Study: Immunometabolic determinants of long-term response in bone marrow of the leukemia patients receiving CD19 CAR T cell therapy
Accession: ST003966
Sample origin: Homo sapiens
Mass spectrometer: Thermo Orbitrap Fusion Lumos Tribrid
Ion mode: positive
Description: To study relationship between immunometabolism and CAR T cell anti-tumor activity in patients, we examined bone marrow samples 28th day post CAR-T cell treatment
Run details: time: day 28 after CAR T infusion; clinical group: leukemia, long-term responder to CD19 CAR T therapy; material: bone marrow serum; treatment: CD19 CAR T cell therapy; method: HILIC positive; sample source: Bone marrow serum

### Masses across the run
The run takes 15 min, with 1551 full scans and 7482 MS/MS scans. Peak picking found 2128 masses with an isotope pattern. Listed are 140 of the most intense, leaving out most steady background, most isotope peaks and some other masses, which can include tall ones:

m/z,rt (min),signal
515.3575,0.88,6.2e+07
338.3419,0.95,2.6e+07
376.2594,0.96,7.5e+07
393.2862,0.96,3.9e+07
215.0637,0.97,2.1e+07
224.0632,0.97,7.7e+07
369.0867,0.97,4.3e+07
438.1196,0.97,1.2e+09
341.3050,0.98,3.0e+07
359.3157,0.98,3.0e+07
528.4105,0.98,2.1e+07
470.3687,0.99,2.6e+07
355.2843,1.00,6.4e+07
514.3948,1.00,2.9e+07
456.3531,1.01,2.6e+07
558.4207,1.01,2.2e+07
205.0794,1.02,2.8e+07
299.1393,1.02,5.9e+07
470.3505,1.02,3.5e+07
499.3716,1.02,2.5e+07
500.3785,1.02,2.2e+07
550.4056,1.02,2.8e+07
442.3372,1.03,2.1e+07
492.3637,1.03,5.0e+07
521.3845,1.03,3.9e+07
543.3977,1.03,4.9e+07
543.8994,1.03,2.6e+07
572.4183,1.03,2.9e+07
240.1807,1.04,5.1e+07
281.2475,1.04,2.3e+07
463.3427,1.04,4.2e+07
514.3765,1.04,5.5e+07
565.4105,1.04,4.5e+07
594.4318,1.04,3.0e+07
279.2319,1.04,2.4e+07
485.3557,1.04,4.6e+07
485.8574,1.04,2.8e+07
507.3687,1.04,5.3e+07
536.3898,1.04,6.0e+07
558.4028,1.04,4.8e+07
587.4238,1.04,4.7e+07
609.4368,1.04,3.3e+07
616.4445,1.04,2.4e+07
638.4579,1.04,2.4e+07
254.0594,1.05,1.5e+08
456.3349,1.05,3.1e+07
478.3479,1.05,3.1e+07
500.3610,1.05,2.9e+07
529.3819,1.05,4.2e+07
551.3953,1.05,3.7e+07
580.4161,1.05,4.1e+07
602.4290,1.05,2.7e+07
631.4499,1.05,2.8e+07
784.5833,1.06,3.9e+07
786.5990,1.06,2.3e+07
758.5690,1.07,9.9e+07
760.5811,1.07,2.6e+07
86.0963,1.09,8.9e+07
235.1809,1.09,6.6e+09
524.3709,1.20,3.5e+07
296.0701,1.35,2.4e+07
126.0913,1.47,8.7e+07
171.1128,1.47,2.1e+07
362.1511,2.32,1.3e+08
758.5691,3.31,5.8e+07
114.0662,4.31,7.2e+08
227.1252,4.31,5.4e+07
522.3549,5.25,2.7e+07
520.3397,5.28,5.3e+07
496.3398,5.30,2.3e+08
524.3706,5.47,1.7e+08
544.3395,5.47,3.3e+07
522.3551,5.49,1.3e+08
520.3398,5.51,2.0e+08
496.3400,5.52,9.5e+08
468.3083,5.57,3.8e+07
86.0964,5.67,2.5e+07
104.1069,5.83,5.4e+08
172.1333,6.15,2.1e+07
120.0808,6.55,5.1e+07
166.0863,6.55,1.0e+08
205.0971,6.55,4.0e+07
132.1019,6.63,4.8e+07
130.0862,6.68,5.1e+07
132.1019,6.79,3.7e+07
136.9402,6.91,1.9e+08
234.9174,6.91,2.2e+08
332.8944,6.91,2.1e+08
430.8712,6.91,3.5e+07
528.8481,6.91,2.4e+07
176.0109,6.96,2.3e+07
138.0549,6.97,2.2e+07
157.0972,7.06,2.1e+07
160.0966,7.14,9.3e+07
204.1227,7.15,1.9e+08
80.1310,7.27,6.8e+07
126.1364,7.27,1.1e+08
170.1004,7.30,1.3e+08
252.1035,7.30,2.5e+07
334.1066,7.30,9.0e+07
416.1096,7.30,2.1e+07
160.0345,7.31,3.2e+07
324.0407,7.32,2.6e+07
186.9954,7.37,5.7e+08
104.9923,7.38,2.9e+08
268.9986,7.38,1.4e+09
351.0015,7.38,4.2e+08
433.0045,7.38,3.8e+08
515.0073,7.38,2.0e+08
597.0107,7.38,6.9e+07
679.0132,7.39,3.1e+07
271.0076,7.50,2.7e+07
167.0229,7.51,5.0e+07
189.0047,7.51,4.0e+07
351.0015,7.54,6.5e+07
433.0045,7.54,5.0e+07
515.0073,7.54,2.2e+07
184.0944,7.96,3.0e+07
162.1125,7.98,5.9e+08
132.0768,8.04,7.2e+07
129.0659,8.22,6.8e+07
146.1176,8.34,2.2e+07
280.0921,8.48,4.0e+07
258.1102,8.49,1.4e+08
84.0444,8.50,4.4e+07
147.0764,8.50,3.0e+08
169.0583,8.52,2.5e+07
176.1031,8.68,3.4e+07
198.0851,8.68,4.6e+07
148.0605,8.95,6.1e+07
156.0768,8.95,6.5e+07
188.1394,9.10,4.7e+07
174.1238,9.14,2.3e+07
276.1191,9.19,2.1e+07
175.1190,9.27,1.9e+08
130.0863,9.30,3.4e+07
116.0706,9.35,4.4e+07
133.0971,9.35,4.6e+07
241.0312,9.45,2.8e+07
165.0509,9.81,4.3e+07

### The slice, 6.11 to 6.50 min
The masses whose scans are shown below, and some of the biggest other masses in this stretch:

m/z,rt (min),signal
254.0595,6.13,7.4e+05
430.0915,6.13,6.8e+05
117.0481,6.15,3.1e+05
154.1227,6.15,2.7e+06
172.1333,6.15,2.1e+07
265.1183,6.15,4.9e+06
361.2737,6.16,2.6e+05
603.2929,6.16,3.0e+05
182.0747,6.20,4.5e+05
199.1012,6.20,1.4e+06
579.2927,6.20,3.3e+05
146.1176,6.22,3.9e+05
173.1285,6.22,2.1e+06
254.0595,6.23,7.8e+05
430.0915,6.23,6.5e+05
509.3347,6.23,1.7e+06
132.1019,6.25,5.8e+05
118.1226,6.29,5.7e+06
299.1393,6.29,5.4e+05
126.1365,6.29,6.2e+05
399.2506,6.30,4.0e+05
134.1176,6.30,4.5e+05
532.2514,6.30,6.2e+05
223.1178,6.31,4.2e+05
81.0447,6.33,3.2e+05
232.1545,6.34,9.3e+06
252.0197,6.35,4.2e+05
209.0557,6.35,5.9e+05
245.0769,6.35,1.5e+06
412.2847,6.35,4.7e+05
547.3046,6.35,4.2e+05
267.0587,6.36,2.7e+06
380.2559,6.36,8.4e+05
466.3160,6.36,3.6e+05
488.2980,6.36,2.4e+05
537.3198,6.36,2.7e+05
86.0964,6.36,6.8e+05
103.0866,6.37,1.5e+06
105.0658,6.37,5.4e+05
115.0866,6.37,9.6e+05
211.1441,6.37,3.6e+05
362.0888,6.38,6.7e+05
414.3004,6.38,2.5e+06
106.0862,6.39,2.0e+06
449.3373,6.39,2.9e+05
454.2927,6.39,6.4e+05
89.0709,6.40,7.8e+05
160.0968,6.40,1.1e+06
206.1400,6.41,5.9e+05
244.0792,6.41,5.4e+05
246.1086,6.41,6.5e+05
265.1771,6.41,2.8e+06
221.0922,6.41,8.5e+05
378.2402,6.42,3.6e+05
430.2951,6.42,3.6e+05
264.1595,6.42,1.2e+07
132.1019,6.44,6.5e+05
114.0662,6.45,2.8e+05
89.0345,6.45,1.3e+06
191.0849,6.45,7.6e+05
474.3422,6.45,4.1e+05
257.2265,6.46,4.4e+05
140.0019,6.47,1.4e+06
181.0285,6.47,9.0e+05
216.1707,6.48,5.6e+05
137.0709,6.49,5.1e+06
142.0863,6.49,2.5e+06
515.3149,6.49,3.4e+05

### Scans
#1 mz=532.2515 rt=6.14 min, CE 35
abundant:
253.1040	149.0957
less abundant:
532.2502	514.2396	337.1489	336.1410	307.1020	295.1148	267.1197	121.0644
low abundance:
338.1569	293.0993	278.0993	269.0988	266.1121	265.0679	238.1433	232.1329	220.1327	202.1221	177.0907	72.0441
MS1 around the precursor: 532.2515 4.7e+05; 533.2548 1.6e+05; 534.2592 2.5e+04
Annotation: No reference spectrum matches. Tentative formulas, best first: C26H39NNaO9+, score 0.81. The first would be C26H39NO9 as [M+Na]+. If C26H39NNaO9+: fragment formulas: 514.2396 C26H37NNaO8+, 338.1569 C15H25NNaO6+, 337.1489 C14H25O9+, 336.1410 C15H23NNaO6+, 307.1020 C12H19O9+, 295.1148 C13H20NaO6+, 293.0993 C13H18NaO6+, 278.0993 C12H17NNaO5+, 269.0988 C11H18NaO6+, 267.1197 C12H20NaO5+, 265.0679 C11H14NaO6+, 253.1040 C11H18NaO5+, 238.1433 C13H20NO3+, 232.1329 C14H18NO2+, 220.1327 C13H18NO2+, 202.1221 C13H16NO+, 177.0907 C11H13O2+, 149.0957 C10H13O+, 121.0644 C8H9O+, 72.0441 C3H6NO+. Precursor loses H2O to 514.2396.

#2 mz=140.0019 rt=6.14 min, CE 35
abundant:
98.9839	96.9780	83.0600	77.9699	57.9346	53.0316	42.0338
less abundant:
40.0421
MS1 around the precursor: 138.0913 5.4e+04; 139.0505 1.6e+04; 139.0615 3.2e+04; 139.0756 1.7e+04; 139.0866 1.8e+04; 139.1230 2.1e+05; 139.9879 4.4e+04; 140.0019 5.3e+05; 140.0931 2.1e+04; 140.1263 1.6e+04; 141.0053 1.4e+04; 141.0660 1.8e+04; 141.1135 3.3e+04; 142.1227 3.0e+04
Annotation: Reads as inorganic or metal-containing ion. This scan alone may not settle the call. Confidence 0.78.

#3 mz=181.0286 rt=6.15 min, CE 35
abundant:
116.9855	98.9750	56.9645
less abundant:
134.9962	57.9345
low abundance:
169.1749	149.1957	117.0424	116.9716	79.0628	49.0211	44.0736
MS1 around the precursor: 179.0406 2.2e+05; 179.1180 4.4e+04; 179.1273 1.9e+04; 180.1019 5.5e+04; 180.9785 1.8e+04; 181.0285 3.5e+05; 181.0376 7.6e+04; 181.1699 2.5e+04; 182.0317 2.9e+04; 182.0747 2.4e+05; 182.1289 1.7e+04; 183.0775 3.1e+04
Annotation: Reads as inorganic or metal-containing ion. Confidence 0.80.

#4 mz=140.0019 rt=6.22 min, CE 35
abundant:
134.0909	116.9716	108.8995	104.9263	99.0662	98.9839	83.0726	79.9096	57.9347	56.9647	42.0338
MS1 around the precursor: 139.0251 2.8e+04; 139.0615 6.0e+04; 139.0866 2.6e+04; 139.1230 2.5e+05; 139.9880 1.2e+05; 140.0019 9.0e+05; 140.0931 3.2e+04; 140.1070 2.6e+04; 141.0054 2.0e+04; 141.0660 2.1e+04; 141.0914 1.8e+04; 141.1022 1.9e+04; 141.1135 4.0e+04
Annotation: Reads as inorganic or metal-containing ion. This scan alone may not settle the call. Confidence 0.78.

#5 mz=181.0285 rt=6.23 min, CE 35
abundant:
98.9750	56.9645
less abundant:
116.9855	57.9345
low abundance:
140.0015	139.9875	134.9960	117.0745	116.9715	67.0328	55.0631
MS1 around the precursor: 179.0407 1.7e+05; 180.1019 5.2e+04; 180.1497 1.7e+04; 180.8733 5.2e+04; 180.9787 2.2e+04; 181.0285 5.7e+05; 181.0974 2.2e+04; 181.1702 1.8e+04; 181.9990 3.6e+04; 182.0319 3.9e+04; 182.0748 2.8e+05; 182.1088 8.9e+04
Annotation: Reads as inorganic or metal-containing ion. Confidence 0.80.

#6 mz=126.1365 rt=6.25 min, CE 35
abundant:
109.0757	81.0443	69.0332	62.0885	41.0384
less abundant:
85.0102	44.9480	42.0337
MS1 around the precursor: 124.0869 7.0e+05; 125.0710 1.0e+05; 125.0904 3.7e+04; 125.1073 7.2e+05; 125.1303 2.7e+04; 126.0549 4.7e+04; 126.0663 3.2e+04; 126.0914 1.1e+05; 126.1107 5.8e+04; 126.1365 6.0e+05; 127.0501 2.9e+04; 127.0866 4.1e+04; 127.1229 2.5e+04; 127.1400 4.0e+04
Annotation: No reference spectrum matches. No formula scored well.

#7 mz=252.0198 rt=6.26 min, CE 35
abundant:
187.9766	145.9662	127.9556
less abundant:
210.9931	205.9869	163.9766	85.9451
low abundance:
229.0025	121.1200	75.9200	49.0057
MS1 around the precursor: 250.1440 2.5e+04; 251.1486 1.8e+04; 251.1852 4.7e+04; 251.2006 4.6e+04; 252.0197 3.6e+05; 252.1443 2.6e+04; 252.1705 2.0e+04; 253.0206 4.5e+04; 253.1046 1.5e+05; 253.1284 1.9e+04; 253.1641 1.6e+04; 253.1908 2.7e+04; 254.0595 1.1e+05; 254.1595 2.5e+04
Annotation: Reads as inorganic or metal-containing ion. Confidence 0.80.

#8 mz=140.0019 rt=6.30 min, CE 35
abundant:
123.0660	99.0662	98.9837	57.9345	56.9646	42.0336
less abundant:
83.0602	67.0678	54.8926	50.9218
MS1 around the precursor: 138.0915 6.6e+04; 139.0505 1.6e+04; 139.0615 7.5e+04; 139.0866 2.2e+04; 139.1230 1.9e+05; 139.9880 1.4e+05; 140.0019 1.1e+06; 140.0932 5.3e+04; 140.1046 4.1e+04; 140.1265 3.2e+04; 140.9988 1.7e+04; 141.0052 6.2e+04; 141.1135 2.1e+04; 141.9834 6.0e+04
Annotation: Reads as inorganic or metal-containing ion. This scan alone may not settle the call. Confidence 0.78.

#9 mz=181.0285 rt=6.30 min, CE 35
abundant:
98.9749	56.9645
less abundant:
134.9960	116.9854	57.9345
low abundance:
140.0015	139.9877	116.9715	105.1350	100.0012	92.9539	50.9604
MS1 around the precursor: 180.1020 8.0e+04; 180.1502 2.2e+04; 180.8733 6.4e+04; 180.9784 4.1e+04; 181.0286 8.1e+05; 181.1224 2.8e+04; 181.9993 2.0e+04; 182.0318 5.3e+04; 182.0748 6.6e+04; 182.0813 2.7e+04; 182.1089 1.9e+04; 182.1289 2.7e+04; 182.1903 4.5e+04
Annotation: Reads as inorganic or metal-containing ion. Confidence 0.80.

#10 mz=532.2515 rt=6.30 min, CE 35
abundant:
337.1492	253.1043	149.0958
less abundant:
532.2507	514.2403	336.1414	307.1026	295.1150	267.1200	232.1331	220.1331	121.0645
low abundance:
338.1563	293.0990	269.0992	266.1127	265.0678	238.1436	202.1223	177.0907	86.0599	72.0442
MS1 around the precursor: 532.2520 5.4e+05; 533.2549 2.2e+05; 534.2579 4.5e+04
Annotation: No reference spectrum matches. Tentative formulas, best first: C26H39NNaO9+, score 0.85. The first would be C26H39NO9 as [M+Na]+. If C26H39NNaO9+: peaks explained: 514.2403 C26H37NNaO8+, 338.1563 C15H25NNaO6+, 336.1414 C15H23NNaO6+, 295.1150 C13H20NaO6+, 293.0990 C13H18NaO6+, 269.0992 C11H18NaO6+, 267.1200 C12H20NaO5+, 265.0678 C11H14NaO6+, 253.1043 C11H18NaO5+, 238.1436 C13H20NO3+, 232.1331 C14H18NO2+, 220.1331 C13H18NO2+, 202.1223 C13H16NO+, 177.0907 C11H13O2+, 149.0958 C10H13O+, 121.0645 C8H9O+, 86.0599 C4H8NO+, 72.0442 C3H6NO+.

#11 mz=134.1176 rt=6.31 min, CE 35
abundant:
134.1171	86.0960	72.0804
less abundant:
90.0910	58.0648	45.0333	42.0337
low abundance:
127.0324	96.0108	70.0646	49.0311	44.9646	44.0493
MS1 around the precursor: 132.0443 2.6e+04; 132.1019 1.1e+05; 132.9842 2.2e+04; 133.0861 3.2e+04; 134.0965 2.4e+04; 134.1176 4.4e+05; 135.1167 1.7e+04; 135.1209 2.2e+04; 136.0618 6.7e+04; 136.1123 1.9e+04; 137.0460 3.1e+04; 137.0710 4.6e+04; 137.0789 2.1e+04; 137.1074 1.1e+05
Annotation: Ion formula C6H16NO2+; adduct and structure open. Confidence 1.00. Class: Organonitrogen compounds.
Fragment ions:
- 134.1171 C6H16NO2+ precursor
- 90.0910 C4H12NO+ (C2H4O lost)
- 86.0960 C5H12N+ (CH4O2 lost)
- 72.0804 C4H10N+ (C2H6O2 lost)
- 70.0646 C4H8N+
- 58.0648 C3H8N+ (C3H8O2 lost)
- 45.0333 C2H5O+ (C4H11NO lost)
- 44.0493 C2H6N+ (C4H10O2 lost)
- 42.0337 C2H4N+

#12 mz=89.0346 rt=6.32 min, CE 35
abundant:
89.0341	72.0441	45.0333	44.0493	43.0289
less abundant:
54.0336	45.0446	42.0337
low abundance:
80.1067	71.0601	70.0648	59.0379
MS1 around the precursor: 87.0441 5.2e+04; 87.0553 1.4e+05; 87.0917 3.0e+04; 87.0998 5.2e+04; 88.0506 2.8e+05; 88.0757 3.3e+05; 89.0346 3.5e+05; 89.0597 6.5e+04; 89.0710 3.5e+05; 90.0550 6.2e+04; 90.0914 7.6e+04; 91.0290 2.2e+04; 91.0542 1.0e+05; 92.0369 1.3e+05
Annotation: Best ion formula, uncertain: C2H5N2O2+. The call may need more than this one scan. The spectrum may be mixed.

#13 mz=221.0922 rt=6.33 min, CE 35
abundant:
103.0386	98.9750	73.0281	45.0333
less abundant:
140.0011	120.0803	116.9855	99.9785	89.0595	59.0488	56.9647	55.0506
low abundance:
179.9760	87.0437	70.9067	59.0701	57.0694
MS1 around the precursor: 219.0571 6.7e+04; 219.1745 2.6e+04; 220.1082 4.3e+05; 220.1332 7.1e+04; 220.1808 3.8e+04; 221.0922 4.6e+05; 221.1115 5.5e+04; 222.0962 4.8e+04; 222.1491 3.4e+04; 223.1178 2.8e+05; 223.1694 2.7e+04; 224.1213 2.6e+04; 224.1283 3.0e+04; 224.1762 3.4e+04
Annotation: C11H13N2O3+; most likely C11H12N2O3 as [M+H]+. No structure assigned. This scan alone may not settle the call. Confidence 0.91.
Fragment ions:
- 120.0803 C8H10N+ (C3H3NO3 lost)
- 103.0386 C4H7O3+ (C7H6N2 lost)
- 87.0437 C4H7O2+ (C7H6N2O lost)
- 73.0281 C3H5O2+ (C8H8N2O lost)
- 59.0488 C3H7O+ (C8H6N2O2 lost)
- 57.0694 C4H9+ (C7H4N2O3 lost)
- 45.0333 C2H5O+ (C9H8N2O2 lost)
Structure candidates for C11H12N2O3 [M+H]+, most likely first:
- Oxindolylalanine, NC(CC1C(=O)Nc2ccccc21)C(=O)O 43%
- O=C(O)C1CC2c3ccccc3NOC2N1 7%
- O=C(O)C1CC2(O)c3ccccc3NC2N1 3%
- not listed 47%

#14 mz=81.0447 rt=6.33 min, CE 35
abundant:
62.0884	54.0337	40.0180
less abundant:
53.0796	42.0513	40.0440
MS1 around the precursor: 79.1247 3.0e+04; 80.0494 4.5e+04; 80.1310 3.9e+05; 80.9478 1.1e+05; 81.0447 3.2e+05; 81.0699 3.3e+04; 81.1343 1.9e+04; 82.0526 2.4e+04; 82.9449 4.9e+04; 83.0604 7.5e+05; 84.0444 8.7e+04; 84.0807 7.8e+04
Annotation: Best ion formula, uncertain: C4H5N2+. Much of the strong signal is not assigned to this ion.

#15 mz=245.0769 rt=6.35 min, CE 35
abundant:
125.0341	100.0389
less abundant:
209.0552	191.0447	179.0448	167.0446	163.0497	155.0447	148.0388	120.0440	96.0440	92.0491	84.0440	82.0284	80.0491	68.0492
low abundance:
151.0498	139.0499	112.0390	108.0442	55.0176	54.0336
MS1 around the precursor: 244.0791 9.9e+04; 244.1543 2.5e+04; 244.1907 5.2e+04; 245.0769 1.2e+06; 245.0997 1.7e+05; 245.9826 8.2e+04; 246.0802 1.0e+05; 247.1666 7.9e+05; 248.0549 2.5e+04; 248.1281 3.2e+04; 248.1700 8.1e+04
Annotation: Level 3: C9H12N2O6 | [M+H]+ | Pseudouridine or isomer | O=c1[nH]cc(C2OC(CO)C(O)C2O)c(=O)[nH]1.
Fragment ions:
- 191.0447 C9H7N2O3+ (3 H2O lost)
- 179.0448 C8H7N2O3+
- 167.0446 C7H7N2O3+ (C2H6O3 lost)
- 163.0497 C8H7N2O2+
- 155.0447 C6H7N2O3+ (C3H6O3 lost)
- 151.0498 C7H7N2O2+ (C2H6O4 lost)
- 148.0388 C8H6NO2+
- 139.0499 C6H7N2O2+ (C3H6O4 lost)
- 125.0341 C5H5N2O2+ (C4H8O4 lost)
- 120.0440 C7H6NO+ (C2H7NO5 lost)
- 112.0390 C5H6NO2+ (C4H7NO4 lost)
- 108.0442 C6H6NO+ (C3H7NO5 lost)
- 96.0440 C5H6NO+ (C4H7NO5 lost)
- 92.0491 C6H6N+ (C3H7NO6 lost)
- 84.0440 C4H6NO+ (C5H7NO5 lost)
- 82.0284 C4H4NO+ (C5H9NO5 lost)
- 80.0491 C5H6N+ (C4H7NO6 lost)
- 68.0492 C4H6N+ (C5H7NO6 lost)
- 55.0176 C3H3O+ (C6H10N2O5 lost)
- 54.0336 C3H4N+ (C6H9NO6 lost)

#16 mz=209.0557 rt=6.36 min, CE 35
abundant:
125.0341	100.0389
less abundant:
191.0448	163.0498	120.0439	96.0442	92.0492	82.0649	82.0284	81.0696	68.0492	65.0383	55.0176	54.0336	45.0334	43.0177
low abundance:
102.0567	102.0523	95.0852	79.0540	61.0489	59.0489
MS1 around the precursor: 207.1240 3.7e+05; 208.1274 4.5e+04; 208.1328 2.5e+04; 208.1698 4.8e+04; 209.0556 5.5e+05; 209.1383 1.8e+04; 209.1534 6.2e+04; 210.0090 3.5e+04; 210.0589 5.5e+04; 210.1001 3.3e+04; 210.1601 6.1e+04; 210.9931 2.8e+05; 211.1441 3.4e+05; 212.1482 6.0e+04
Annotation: Comes out with scan 15, and together they fit one molecule, C9H12N2O6, as [M+H]+ there and [M+H-2H2O]+ here. The ion is then C9H9N2O4+.
Fragment ions:
- 191.0448 C9H7N2O3+ (H2O lost)
- 163.0498 C8H7N2O2+ (CH2O2 lost)
- 125.0341 C5H5N2O2+ (C4H4O2 lost)
- 120.0439 C7H6NO+ (C2H3NO3 lost)
- 100.0389 C4H6NO2+ (C5H3NO2 lost)
- 96.0442 C5H6NO+ (C4H3NO3 lost)
- 92.0492 C6H6N+ (C3H3NO4 lost)
- 82.0284 C4H4NO+ (C5H5NO3 lost)
- 81.0696 C6H9+ (C3N2O4 lost)
- 79.0540 C6H7+ (C3H2N2O4 lost)
- 68.0492 C4H6N+ (C5H3NO4 lost)
- 65.0383 C5H5+ (C4H4N2O4 lost)
- 55.0176 C3H3O+ (C6H6N2O3 lost)
- 54.0336 C3H4N+ (C6H5NO4 lost)
- 45.0334 C2H5O+ (C7H4N2O3 lost)
- 43.0177 C2H3O+ (C7H6N2O3 lost)

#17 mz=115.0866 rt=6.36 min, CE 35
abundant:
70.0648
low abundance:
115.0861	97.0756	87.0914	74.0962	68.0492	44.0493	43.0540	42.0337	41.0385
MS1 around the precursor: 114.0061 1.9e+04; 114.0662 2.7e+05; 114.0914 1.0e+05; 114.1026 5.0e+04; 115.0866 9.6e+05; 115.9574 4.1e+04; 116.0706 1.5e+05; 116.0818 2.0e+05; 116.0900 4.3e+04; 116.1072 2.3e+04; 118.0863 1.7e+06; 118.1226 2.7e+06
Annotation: Ion formula C5H11N2O+; adduct and structure open. Confidence 1.00.
Fragment ions:
- 115.0861 C5H11N2O+ precursor
- 70.0648 C4H8N+ (CH3NO lost)
Structure candidates, most likely first:
- 3-aminopiperidin-2-one, NC1CCCNC1=O as [M+H]+ 15%
- Ornithine, NCCCC(N)C(=O)O as [M+H-H2O]+ 15%
- prolinamide, NC(=O)C1CCCN1 as [M+H]+ 4%
- not listed 66%

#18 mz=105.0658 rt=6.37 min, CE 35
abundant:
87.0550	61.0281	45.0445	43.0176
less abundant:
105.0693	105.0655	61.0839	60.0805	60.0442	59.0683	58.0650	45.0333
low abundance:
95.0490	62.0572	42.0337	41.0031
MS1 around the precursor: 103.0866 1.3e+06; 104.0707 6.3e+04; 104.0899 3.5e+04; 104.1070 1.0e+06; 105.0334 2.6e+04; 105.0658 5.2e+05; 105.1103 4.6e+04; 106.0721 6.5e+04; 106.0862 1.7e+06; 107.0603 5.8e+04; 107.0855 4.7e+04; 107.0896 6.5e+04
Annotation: C3H9N2O2+; most likely C3H8N2O2 as [M+H]+. No structure assigned. Confidence 0.92.
Fragment ions:
- 105.0655 C3H9N2O2+ precursor
- 87.0550 C3H7N2O+ (H2O lost)
- 61.0281 C2H5O2+ (CH4N2 lost)
- 60.0442 C2H6NO+ (CH3NO lost)
- 45.0333 C2H5O+ (CH4N2O lost)
- 43.0176 C2H3O+ (CH6N2O lost)
- 42.0337 C2H4N+ (CH5NO2 lost)
Structure candidates for C3H8N2O2 [M+H]+, most likely first:
- 3-hydrazinylpropanoic acid, NNCCC(=O)O 7%
- CN=NC(C)(O)O (in silico) 7%
- not listed 86%

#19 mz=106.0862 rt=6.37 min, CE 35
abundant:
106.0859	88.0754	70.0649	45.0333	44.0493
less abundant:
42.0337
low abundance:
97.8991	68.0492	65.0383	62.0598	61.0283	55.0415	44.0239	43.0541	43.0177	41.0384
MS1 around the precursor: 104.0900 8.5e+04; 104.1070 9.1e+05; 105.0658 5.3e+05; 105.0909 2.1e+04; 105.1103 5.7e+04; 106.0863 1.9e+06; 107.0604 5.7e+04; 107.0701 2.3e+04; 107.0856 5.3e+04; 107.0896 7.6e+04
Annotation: Putatively Diethanolamine (C4H11NO2, [M+H]+): OCCNCCO A positional isomer or stereoisomer could give the same spectrum. (Organonitrogen compounds).
Fragment ions:
- 106.0859 C4H12NO2+ precursor
- 88.0754 C4H10NO+ (H2O lost)
- 70.0649 C4H8N+ (2 H2O lost)
- 62.0598 C2H8NO+ (C2H4O lost)
- 45.0333 C2H5O+ (C2H7NO lost)
- 44.0493 C2H6N+ (C2H6O2 lost)
- 43.0541 C3H7+ (CH5NO2 lost)
- 42.0337 C2H4N+
- 41.0384 C3H5+

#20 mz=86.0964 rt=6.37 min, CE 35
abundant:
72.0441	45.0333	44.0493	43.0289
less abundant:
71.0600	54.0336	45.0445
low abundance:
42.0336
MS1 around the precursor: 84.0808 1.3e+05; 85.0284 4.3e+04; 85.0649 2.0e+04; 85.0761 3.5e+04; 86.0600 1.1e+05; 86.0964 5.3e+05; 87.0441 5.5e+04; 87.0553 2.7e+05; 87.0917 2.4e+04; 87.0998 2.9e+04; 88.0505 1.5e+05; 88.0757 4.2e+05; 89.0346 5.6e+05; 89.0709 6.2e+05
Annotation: Ion formula C5H12N+; adduct and structure open. This scan alone may not settle the call. Much of the strong signal is not assigned to this ion.

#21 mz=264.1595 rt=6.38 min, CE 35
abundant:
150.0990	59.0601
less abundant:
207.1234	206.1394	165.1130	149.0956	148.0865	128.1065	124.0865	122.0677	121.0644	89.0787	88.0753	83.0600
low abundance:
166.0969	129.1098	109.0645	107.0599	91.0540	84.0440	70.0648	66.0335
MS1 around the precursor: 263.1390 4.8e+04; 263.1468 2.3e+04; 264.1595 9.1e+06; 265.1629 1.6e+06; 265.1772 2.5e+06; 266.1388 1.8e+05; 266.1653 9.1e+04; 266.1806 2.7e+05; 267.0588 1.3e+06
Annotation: Best ion formula, uncertain: C15H22NO3+. Much of the strong signal is not assigned to this ion.

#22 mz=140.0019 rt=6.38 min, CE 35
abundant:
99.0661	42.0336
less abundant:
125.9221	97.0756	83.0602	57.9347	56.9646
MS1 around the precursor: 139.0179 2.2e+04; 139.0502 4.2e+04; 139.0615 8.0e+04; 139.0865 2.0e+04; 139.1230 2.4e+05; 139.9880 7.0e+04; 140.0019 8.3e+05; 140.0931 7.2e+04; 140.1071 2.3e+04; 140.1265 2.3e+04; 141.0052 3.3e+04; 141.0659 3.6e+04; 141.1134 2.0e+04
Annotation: Reads as inorganic or metal-containing ion. This scan alone may not settle the call. Confidence 0.78.

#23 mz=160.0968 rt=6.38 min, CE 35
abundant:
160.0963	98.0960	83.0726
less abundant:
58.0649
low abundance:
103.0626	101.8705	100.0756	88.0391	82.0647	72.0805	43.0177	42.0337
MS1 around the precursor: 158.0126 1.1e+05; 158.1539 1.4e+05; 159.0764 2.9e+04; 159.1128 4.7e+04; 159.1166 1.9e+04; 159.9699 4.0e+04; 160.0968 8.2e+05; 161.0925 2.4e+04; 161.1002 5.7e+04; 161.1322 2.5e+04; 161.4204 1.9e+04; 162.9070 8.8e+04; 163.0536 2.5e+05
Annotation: Ion formula C7H14NO3+; adduct and structure open. Confidence 0.99.
Fragment ions:
- 160.0963 C7H14NO3+ precursor
- 98.0960 C6H12N+ (CH2O3 lost)
- 82.0647 C5H8N+ (C2H6O3 lost)
- 72.0805 C4H10N+ (C3H4O3 lost)
- 58.0649 C3H8N+ (C4H6O3 lost)
- 42.0337 C2H4N+ (C5H10O3 lost)

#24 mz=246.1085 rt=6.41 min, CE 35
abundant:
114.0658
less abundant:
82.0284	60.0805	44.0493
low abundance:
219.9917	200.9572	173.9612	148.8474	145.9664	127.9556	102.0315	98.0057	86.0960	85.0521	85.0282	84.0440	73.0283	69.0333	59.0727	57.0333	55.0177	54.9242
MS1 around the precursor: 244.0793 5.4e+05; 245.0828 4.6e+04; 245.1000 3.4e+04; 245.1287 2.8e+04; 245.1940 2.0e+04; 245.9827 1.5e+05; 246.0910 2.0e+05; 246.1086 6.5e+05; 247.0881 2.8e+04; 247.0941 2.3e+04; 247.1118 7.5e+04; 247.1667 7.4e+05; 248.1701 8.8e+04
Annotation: C9H16N3O5+; most likely C9H15N3O5 as [M+H]+. No structure assigned. Confidence 0.84.
Fragment ions:
- 114.0658 C4H8N3O+ (C5H8O4 lost)
- 82.0284 C4H4NO+ (C5H12N2O4 lost)
- 60.0805 C3H10N+ (C6H6N2O5 lost)
- 57.0333 C3H5O+ (C6H11N3O4 lost)
- 44.0493 C2H6N+

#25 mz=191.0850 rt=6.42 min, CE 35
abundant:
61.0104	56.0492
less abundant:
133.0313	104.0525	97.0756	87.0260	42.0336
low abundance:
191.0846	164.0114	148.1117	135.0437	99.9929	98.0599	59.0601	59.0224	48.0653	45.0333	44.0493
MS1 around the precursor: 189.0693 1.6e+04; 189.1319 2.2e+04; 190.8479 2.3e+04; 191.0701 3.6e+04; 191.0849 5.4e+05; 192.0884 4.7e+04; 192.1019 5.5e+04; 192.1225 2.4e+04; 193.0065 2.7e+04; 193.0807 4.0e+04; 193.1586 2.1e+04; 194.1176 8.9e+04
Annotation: C7H15N2O2S+; most likely C7H14N2O2S as [M+H]+. No structure assigned. Confidence 0.99. Class: Carboxylic acids and derivatives.
Fragment ions:
- 191.0846 C7H15N2O2S+ precursor
- 133.0313 C5H9O2S+ (C2H6N2 lost)
- 104.0525 C4H10NS+ (C3H5NO2 lost)
- 98.0599 C5H8NO+ (C2H7NOS lost)
- 97.0756 C5H9N2+ (C2H6O2S lost)
- 87.0260 C4H7S+ (C3H8N2O2 lost)
- 61.0104 C2H5S+ (C5H10N2O2 lost)
- 59.0601 C2H7N2+ (C5H8O2S lost)
- 56.0492 C3H6N+ (C4H9NO2S lost)
- 44.0493 C2H6N+ (C5H9NO2S lost)
- 42.0336 C2H4N+ (C5H11NO2S lost)
Structure candidates for C7H14N2O2S [M+H]+, most likely first:
- 2-(1-aminoethylideneamino)-4-methylsulfanylbutanoic acid, CSCCC(N=C(C)N)C(=O)O 38%
- not listed 62%

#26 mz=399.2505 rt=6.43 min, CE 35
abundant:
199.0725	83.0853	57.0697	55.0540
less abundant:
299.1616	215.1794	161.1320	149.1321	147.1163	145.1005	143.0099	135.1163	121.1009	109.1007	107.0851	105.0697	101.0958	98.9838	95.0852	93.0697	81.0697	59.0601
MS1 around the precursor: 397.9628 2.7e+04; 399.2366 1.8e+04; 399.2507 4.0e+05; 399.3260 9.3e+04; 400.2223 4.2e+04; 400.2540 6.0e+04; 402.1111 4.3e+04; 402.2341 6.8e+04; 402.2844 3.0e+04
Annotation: [M+H]+ of C18H39O7P; probably Tri(butoxyethyl)phosphate, CCCCOCCOP(=O)(OCCOCCCC)OCCOCCCC or a near isomer. Confidence 0.89.
Fragment ions:
- 299.1616 C12H28O6P+ (C6H12O lost)
- 215.1794 C16H23+
- 199.0725 C6H16O5P+
- 161.1320 C12H17+
- 149.1321 C11H17+
- 147.1163 C11H15+
- 145.1005 C11H13+
- 143.0099 C2H8O5P+
- 135.1163 C10H15+
- 121.1009 C9H13+
- 109.1007 C8H13+
- 107.0851 C8H11+
- 105.0697 C8H9+
- 101.0958 C6H13O+
- 98.9838 H4O4P+
- 95.0852 C7H11+
- 93.0697 C7H9+
- 83.0853 C6H11+
- 81.0697 C6H9+
- 57.0697 C4H9+
- 55.0540 C4H7+
Structure candidates for C18H39O7P [M+H]+, most likely first:
- Tri(butoxyethyl)phosphate, CCCCOCCOP(=O)(OCCOCCCC)OCCOCCCC 33%
- tris[2-(2-methylpropoxy)ethyl] phosphate, CC(C)COCCOP(=O)(OCCOCC(C)C)OCCOCC(C)C 3%
- tris(2-butan-2-yloxyethyl) phosphate, CCC(C)OCCOP(=O)(OCCOC(C)CC)OCCOC(C)CC 3%
- not listed 61%

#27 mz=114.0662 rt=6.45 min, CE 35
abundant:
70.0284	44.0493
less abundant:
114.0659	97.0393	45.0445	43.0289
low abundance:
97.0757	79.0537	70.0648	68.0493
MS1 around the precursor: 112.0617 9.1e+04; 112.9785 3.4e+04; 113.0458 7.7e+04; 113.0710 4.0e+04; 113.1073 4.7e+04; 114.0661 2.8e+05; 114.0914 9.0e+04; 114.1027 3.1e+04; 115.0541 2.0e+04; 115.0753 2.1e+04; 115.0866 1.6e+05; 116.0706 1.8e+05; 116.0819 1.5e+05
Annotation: Ion formula C4H8N3O+; adduct and structure open. Confidence 1.00.
Fragment ions:
- 114.0659 C4H8N3O+ precursor
- 97.0393 C4H5N2O+ (NH3 lost)
- 70.0284 C3H4NO+ (CH4N2 lost)
- 44.0493 C2H6N+ (C2H2N2O lost)

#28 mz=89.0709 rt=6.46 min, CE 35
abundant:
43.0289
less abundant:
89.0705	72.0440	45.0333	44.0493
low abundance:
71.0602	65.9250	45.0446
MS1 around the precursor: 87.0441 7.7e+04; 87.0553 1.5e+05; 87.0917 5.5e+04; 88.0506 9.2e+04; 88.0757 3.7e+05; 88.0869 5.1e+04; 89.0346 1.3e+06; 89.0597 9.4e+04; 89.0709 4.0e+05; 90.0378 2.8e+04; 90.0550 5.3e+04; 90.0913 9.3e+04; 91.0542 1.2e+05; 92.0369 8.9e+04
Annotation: C3H9N2O+; most likely C3H8N2O as [M+H]+. No structure assigned. Confidence 0.97.
Fragment ions:
- 89.0705 C3H9N2O+ precursor
- 72.0440 C3H6NO+ (NH3 lost)
- 44.0493 C2H6N+ (CH3NO lost)
Structure candidates for C3H8N2O [M+H]+, most likely first:
- 2-hydroxypropanimidamide, CC(O)C(=N)N 22%
- alaninamide, CC(N)C(N)=O 4%
- not listed 74%

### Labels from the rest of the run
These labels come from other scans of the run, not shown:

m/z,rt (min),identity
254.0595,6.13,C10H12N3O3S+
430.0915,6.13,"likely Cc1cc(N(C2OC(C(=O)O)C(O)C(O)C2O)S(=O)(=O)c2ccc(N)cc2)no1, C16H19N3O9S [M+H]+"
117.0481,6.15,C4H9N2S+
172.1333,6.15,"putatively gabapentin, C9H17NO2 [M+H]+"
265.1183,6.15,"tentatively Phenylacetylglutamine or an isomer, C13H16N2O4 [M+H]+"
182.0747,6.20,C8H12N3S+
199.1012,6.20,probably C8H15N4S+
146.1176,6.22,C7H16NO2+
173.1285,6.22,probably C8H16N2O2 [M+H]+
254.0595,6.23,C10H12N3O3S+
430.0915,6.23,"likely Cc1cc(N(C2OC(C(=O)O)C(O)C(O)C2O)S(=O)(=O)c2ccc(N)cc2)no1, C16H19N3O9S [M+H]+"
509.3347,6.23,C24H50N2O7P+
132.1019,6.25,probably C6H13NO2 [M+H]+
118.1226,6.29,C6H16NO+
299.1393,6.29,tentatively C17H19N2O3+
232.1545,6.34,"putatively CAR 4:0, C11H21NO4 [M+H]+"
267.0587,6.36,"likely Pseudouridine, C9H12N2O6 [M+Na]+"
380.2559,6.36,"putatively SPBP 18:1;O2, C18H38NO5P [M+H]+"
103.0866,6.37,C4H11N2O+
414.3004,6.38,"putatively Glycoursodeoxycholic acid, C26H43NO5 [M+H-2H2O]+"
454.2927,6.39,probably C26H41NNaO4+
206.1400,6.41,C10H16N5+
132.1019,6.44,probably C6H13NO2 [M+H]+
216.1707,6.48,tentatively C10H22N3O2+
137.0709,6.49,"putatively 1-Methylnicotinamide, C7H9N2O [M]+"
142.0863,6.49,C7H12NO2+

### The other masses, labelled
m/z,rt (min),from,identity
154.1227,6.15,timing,probably [M+H-H2O]+ of the molecule that gives 172.1333 (putatively gabapentin)
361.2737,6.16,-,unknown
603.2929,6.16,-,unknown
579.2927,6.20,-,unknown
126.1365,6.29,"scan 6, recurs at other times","unknown (perhaps background, or a peak's tail)"
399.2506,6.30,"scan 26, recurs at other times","likely Tri(butoxyethyl)phosphate or an isomer, C18H39O7P [M+H]+, usually a lab contaminant (perhaps background, or a peak's tail)"
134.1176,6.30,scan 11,C6H16NO2+
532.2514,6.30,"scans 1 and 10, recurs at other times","unknown (perhaps background, or a peak's tail)"
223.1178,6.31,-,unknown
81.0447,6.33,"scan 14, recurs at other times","tentatively C4H5N2+ (the spectrum may be mixed) (perhaps background, or a peak's tail)"
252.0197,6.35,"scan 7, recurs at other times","probably an inorganic or metal-containing ion (perhaps background, or a peak's tail)"
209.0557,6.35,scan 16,C9H9N2O4+
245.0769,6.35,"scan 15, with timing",probably [M+H]+ of the molecule that gives 267.0587 (likely Pseudouridine)
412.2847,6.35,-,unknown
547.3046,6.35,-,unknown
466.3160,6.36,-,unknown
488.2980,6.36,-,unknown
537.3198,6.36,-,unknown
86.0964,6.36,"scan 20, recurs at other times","probably C5H12N+ (the spectrum may be mixed) (perhaps background, or a peak's tail)"
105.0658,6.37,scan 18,probably C3H8N2O2 [M+H]+
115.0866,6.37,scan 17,C5H11N2O+
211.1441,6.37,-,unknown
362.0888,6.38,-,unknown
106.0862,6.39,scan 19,"putatively Diethanolamine, C4H11NO2 [M+H]+, usually a lab contaminant"
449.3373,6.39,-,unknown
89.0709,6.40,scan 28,probably C3H8N2O [M+H]+
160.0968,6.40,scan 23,C7H14NO3+
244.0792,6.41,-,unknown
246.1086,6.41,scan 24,probably C9H15N3O5 [M+H]+
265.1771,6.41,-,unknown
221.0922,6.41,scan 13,probably C11H12N2O3 [M+H]+
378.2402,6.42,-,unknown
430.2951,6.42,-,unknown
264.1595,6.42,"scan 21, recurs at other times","tentatively C15H22NO3+ (the spectrum may be mixed) (perhaps background, or a peak's tail)"
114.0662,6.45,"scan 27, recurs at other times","C4H8N3O+ (perhaps background, or a peak's tail)"
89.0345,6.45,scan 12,tentatively C2H5N2O2+ (the spectrum may be mixed)
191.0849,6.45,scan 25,probably C7H14N2O2S [M+H]+
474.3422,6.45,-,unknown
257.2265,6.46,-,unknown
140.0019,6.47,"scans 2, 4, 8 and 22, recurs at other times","probably an inorganic or metal-containing ion (perhaps background, or a peak's tail)"
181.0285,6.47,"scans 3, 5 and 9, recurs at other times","probably an inorganic or metal-containing ion (perhaps background, or a peak's tail)"
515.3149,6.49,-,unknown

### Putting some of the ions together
- At 6.15 min, 2 masses probably come from one molecule, putatively gabapentin (C9H17NO2): 172.1333 [M+H]+ and 154.1227 [M+H-H2O]+.
- At 6.36 min, 2 masses probably come from one molecule, likely Pseudouridine (C9H12N2O6): 267.0587 [M+Na]+ and 245.0769 [M+H]+.